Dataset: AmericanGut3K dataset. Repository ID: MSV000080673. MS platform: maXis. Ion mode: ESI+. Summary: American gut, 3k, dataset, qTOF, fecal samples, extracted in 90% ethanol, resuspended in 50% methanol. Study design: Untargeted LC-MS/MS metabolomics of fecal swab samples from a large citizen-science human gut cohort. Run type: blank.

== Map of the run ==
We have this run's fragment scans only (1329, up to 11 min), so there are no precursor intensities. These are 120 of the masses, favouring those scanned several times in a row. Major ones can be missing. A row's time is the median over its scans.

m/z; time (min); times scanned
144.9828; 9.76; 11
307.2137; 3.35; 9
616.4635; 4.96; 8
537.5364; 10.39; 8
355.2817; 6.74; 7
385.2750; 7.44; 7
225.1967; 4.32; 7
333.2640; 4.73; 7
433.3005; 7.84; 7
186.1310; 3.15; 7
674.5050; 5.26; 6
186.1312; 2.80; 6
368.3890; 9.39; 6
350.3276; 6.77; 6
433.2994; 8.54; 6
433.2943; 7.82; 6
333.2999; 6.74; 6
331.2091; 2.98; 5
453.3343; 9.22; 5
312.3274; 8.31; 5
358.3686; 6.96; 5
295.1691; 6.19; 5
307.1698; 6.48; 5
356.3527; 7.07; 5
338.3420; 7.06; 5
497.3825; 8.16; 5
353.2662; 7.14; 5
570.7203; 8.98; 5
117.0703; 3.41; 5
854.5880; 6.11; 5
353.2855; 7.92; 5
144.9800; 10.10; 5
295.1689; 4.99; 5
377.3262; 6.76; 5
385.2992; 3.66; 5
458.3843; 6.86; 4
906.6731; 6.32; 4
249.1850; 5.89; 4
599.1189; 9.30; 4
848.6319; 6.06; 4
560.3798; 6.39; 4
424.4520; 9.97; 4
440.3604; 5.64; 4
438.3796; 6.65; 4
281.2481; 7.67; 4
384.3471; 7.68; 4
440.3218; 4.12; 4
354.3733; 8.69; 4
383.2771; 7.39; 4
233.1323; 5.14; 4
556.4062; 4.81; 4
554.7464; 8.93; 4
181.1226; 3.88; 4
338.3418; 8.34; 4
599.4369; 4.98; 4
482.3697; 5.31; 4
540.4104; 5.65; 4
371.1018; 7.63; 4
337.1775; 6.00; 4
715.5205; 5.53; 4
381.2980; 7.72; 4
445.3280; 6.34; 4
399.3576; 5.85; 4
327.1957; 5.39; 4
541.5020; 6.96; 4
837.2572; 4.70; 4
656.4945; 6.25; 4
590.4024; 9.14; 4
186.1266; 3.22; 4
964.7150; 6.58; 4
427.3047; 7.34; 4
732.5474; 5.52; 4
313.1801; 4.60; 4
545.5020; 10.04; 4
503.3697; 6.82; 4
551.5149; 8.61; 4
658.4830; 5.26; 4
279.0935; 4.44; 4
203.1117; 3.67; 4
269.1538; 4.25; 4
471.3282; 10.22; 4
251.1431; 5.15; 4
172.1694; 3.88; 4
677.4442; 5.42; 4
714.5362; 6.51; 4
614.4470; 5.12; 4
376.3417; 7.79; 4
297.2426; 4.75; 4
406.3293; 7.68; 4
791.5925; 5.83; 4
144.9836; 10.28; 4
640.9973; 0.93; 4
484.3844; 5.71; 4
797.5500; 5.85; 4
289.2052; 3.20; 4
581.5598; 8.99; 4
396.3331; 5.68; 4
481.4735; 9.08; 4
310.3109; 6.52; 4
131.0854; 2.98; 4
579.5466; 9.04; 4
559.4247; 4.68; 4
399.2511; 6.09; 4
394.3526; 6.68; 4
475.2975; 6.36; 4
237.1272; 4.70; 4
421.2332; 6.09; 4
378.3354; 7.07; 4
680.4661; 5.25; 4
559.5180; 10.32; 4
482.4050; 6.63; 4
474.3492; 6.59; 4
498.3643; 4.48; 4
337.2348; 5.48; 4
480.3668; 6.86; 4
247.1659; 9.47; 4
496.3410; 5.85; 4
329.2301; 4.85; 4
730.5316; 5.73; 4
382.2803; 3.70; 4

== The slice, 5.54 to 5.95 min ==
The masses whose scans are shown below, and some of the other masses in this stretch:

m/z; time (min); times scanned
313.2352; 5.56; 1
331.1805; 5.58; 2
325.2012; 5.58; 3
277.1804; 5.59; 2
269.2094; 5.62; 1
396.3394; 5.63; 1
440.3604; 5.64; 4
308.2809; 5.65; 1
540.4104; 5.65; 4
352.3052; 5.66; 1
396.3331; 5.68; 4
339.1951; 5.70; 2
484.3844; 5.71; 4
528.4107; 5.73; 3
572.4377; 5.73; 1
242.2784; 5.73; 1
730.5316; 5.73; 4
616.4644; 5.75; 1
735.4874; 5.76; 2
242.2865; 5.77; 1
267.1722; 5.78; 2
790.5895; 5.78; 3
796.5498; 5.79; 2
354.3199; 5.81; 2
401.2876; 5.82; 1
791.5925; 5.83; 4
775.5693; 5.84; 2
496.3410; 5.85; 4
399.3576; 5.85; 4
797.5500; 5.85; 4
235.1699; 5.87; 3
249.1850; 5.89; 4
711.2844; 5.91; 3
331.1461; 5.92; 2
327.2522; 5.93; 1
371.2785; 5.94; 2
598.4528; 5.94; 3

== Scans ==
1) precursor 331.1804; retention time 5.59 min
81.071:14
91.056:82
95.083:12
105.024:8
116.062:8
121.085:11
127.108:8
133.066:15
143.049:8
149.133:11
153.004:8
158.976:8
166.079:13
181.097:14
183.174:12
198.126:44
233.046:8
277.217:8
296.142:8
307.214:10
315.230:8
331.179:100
Mass differences fit H2O + NH3 to 296.142. By mass alone: 149.133 C11H17+, 121.085 C5H13O3+. No formula scored well. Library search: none.

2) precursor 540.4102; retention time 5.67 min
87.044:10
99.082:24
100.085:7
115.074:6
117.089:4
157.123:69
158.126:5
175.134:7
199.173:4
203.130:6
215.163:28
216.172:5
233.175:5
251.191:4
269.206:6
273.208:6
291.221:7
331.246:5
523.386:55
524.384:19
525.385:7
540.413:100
Ion C27H58NO9+, likely [M+NH4]+ of C27H54O9; structure open.
Assigned peaks:
540.413: C27H58NO9+ (precursor)
523.386: C27H55O9+
233.175: C12H25O4+
215.163: C12H23O3+
157.123: C9H17O2+
115.074: C6H11O2+
87.044: C4H7O2+
Ranked candidates for C27H54O9 [M+NH4]+:
C=CCOCC(C)OCC(C)OCC(C)OCC(C)OCC(C)OCC(C)OCC(C)OCC(C)O (in silico), p=14%
CCC(C)(C)C(=O)OCCCOCCCOCCCOCCCOCCCOCCCOCCCO, p=8%
C=CCOC(C)COC(C)COC(C)COC(C)COC(C)COC(C)COC(C)COC(C)CO (in silico), p=6%
something else, p=72%

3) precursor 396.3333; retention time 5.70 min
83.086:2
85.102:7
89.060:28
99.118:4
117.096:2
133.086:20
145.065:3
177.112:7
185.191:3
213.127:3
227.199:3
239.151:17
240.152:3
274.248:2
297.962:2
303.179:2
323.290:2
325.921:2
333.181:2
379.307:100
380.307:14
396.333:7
Ion C20H46NO6+, likely [M+NH4]+ of C20H42O6; structure open. Class: Organooxygen compounds.
Assigned peaks:
396.333: C20H46NO6+ (precursor)
379.307: C20H43O6+
177.112: C8H17O4+
133.086: C6H13O3+
89.060: C4H9O2+
85.102: C6H13+
Ranked candidates for C20H42O6 [M+NH4]+:
2-[2-[2-[2-(2-decoxyethoxy)ethoxy]ethoxy]ethoxy]ethanol, CCCCCCCCCCOCCOCCOCCOCCOCCO, p=35%
CC(C)CCCCCCCOCCOCCOCCOCCOCCO, p=11%
CCCCCCC(C)CCOCCOCCOCCOCCOCCO, p=5%
CCCCC(C)CCCCOCCOCCOCCOCCOCCO, p=5%
CCCCCCCC(C)COCCOCCOCCOCCOCCO, p=5%
something else, p=39%

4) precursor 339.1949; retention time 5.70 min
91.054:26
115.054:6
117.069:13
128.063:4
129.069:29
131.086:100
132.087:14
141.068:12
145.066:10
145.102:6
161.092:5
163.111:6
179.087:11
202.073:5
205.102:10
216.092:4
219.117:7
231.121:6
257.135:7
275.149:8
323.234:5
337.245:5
Ion C22H27O3+, likely [M+H]+ of C22H26O3; structure open.
Assigned peaks:
219.117: C17H15+
205.102: C16H13+
163.111: C11H15O+
131.086: C10H11+
129.069: C10H9+
117.069: C9H9+
115.054: C9H7+
91.054: C7H7+

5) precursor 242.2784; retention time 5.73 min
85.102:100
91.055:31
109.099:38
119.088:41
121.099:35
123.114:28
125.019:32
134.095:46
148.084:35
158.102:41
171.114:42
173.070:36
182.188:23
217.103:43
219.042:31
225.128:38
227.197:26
No formula scored well. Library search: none.

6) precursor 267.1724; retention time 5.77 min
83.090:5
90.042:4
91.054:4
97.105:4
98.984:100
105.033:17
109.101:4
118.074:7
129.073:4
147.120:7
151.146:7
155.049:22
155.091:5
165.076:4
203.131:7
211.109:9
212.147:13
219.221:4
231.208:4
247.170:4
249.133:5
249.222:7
[M+H]+ of C12H27O4P; best candidate, uncertain: Tributyl phosphate, CCCCOP(=O)(OCCCC)OCCCC. Class: Organic phosphoric acids and derivatives.
Assigned peaks:
211.109: C8H20O4P+
98.984: H4O4P+
91.054: C7H7+
Ranked candidates for C12H27O4P [M+H]+:
Tributyl phosphate, CCCCOP(=O)(OCCCC)OCCCC, p=56%
Triisobutyl phosphate, CC(C)COP(=O)(OCC(C)C)OCC(C)C, p=7%
something else, p=37%

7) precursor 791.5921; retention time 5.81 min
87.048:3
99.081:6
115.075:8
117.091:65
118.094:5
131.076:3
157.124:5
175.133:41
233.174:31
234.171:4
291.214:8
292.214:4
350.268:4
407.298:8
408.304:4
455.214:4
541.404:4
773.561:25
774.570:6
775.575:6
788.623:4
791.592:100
A weak lead: PC 34:2;O, C42H80NO9P, [M+NH4]+. A better scan would help confirm this.
Assigned peaks:
791.592: C42H84N2O9P+ (precursor)
455.214: C18H36N2O9P+
350.268: C21H36NO3+
234.171: C11H24NO4+
233.174: C12H25O4+
175.133: C9H19O3+
117.091: C6H13O2+
115.075: C6H11O2+
99.081: C6H11O+

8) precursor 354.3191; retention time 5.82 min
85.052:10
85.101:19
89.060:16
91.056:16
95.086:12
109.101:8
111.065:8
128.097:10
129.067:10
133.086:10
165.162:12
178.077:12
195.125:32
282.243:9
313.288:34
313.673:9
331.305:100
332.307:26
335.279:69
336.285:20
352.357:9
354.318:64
By mass alone: 133.086 C6H13O3+, 109.101 C8H13+, 95.086 C7H11+, 89.060 C4H9O2+, 85.101 C6H13+. Commonly read as 89.060 (polyethylene glycol unit), though other structures fit. No formula scored well. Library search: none.

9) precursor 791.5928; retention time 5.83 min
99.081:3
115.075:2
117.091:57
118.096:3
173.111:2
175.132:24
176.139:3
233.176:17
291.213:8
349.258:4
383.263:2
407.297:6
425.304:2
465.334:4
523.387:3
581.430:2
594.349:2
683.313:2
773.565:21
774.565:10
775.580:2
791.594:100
A weak lead: PC 34:2;O, C42H80NO9P, [M+NH4]+. A better scan would help confirm this.
Assigned peaks:
791.594: C42H84N2O9P+ (precursor)
774.565: C42H81NO9P+
523.387: C26H56N2O6P+
465.334: C24H50O6P+
349.258: C18H37O6+
175.132: C9H19O3+
117.091: C6H13O2+

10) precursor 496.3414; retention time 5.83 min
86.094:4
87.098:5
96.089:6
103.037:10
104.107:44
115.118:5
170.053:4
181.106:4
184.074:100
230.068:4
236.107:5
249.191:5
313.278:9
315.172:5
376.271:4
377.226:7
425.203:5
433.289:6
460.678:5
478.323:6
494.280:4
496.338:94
Lipid: LPC 16:0 (C24H50NO7P, [M+H]+). Branching and the place of the chain on the backbone are not determined.
Assigned peaks:
496.338: C24H51NO7P+ (precursor)
184.074: C5H15NO4P+
104.107: C5H14NO+

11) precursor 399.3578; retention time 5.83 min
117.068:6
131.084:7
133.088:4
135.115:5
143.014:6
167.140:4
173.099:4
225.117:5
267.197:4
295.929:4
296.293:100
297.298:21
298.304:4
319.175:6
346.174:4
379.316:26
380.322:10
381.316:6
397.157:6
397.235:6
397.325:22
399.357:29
Ion C23H47N2O3+, likely [M+H]+ of C23H46N2O3; structure open. Class: Carboxylic acids and derivatives.
Assigned peaks:
399.357: C23H47N2O3+ (precursor)
296.293: C19H38NO+
131.084: C10H11+
Ranked candidates for C23H46N2O3 [M+H]+:
pendecamaine, CCCCCCCCCCCCCCCC(=O)NCCC[N+](C)(C)CC(=O)[O-], p=50%
something else, p=50%

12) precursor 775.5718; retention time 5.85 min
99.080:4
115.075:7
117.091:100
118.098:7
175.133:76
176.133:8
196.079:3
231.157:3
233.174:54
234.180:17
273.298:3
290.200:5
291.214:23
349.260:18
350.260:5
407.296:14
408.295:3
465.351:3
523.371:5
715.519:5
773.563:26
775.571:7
By mass alone: 118.098 C4H12N3O+, 115.075 C6H11O2+. No formula scored well. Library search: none.

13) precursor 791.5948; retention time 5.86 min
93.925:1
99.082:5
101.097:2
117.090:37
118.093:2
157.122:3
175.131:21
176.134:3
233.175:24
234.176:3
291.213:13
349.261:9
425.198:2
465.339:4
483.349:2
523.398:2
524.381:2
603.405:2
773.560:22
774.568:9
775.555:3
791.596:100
A weak lead: PC 34:2;O, C42H80NO9P, [M+NH4]+. A better scan would help confirm this.
Assigned peaks:
791.596: C42H84N2O9P+ (precursor)
775.555: C41H80N2O9P+
523.398: C31H55O6+
349.261: C17H38N2O3P+
233.175: C12H25O4+
175.131: C9H19O3+
157.122: C9H17O2+
117.090: C6H13O2+
101.097: C6H13O+

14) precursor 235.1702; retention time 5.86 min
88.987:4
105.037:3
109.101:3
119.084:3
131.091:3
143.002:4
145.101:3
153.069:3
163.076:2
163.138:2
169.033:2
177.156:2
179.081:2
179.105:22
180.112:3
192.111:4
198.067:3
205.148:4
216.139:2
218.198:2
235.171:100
By mass alone: 145.101 C11H13+, 109.101 C8H13+. No formula scored well. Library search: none.

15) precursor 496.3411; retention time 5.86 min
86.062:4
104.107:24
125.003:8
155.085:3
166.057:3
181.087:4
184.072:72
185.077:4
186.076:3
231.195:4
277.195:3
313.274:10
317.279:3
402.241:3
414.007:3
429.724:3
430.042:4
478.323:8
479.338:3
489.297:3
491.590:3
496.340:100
LPC 16:0, C24H50NO7P, [M+H]+; lysophosphatidylcholine by its class-specific fragments.
Assigned peaks:
496.340: C24H51NO7P+ (precursor)
313.274: C19H37O3+
231.195: C13H27O3+
184.072: C5H15NO4P+
155.085: C12H11+
104.107: C5H14NO+

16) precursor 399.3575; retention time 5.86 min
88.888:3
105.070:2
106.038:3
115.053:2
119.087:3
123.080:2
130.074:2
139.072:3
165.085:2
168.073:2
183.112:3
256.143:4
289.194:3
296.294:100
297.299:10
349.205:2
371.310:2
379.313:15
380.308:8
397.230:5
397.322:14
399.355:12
Likely pendecamaine, CCCCCCCCCCCCCCCC(=O)NCCC[N+](C)(C)CC(=O)[O-] or a close isomer (C23H46N2O3, [M+H]+).
Assigned peaks:
399.355: C23H47N2O3+ (precursor)
296.294: C19H38NO+

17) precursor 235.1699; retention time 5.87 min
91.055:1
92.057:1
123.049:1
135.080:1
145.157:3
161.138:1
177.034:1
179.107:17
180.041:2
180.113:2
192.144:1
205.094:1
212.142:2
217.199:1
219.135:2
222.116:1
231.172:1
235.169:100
Ion C15H23O2+, likely [M+H]+ of C15H22O2; structure open. A better scan would help confirm this.
Assigned peaks:
235.169: C15H23O2+ (precursor)
179.107: C11H15O2+
135.080: C9H11O+

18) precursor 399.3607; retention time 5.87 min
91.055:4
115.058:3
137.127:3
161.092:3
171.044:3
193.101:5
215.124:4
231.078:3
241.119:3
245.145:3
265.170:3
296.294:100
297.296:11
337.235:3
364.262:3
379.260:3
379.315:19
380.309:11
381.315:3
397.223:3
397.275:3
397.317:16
Likely pendecamaine, CCCCCCCCCCCCCCCC(=O)NCCC[N+](C)(C)CC(=O)[O-] or a close isomer (C23H46N2O3, [M+H]+). Class: Carboxylic acids and derivatives.
Assigned peaks:
296.294: C19H38NO+
91.055: C7H7+

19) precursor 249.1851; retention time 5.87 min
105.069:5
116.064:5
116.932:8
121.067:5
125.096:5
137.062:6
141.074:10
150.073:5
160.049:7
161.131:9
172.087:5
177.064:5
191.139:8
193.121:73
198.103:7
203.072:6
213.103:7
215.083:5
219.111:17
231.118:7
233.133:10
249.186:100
Mass differences fit C4H8 to 193.121. By mass alone: 125.096 C8H13O+, 105.069 C8H9+. Tentative formulas, best first: C16H25O2+ 0.08. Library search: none.

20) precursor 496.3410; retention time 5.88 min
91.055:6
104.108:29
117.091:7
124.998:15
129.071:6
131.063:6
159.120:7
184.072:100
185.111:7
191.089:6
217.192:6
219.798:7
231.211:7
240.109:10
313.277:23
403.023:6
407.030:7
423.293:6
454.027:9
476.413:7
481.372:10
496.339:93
Lipid: LPC 16:0 (C24H50NO7P, [M+H]+). Branching and the place of the chain on the backbone are not determined.
Assigned peaks:
496.339: C24H51NO7P+ (precursor)
313.277: C22H35N+•
231.211: C17H27+
184.072: C5H15NO4P+
129.071: C10H9+
117.091: C6H13O2+
104.108: C5H14NO+
91.055: C7H7+

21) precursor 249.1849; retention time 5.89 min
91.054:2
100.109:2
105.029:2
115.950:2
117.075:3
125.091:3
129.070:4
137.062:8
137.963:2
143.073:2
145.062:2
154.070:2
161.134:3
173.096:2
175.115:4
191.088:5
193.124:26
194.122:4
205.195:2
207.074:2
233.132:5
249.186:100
Tentative composition C16H25O2+.

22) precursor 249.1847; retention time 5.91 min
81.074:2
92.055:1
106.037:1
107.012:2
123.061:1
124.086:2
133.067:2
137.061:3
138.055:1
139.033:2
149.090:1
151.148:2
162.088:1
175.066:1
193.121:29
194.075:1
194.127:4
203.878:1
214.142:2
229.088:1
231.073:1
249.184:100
[M+H]+ of C16H24O2; best candidate, uncertain: 3',5'-Bis(tert-butyl)-4'-hydroxyacetophenone, CC(=O)c1cc(C(C)(C)C)c(O)c(C(C)(C)C)c1. A better scan would help confirm this.
Assigned peaks:
249.184: C16H25O2+ (precursor)
193.121: C12H17O2+
151.148: C11H19+
Ranked candidates for C16H24O2 [M+H]+:
3',5'-Bis(tert-butyl)-4'-hydroxyacetophenone, CC(=O)c1cc(C(C)(C)C)c(O)c(C(C)(C)C)c1, p=62%
something else, p=38%

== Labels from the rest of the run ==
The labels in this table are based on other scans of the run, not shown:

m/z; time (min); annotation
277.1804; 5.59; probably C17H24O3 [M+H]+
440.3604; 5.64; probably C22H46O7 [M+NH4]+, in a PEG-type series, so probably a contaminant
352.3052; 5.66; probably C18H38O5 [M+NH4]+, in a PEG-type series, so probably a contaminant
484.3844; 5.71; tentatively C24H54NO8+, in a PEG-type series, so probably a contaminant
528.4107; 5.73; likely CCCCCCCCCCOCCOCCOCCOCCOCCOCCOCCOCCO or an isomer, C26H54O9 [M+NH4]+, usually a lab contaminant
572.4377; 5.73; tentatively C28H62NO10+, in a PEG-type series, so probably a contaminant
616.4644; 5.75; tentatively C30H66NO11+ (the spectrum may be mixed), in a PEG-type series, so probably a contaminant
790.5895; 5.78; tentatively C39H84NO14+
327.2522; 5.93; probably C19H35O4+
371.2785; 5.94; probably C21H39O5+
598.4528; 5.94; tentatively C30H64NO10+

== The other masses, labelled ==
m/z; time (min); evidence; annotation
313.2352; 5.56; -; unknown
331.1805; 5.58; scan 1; unknown
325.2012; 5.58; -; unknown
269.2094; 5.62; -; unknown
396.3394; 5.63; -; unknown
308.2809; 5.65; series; probably a PEG-type polymer or detergent, in a series with steps of C2H4O
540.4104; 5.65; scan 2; probably C27H54O9 [M+NH4]+
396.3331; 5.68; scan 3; probably C20H42O6 [M+NH4]+, in a PEG-type series, so probably a contaminant
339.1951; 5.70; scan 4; probably C22H26O3 [M+H]+
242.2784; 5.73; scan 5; unknown
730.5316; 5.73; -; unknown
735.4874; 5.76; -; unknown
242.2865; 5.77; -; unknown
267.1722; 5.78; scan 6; tentatively Tributyl phosphate, C12H27O4P [M+H]+, usually a lab contaminant
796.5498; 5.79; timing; probably [M+Na]+ of the molecule that gives 791.5925 (tentatively PC 34:2;O)
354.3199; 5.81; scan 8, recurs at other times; unknown (perhaps background, or a peak's tail)
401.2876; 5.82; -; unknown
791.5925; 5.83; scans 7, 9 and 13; tentatively PC 34:2;O, C42H80NO9P [M+NH4]+
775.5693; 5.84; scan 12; unknown
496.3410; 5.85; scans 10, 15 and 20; LPC 16:0, C24H50NO7P [M+H]+
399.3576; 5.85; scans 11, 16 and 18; likely pendecamaine or an isomer, C23H46N2O3 [M+H]+, usually a lab contaminant
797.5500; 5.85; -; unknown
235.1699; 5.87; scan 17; probably C15H22O2 [M+H]+
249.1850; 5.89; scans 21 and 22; tentatively 3',5'-Bis(tert-butyl)-4'-hydroxyacetophenone, C16H24O2 [M+H]+, usually a lab contaminant
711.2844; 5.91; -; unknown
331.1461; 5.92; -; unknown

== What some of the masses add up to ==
- At 5.83 min, 2 masses probably come from one molecule, tentatively PC 34:2;O (C42H80NO9P): 791.5925 [M+NH4]+ and 796.5498 [M+Na]+.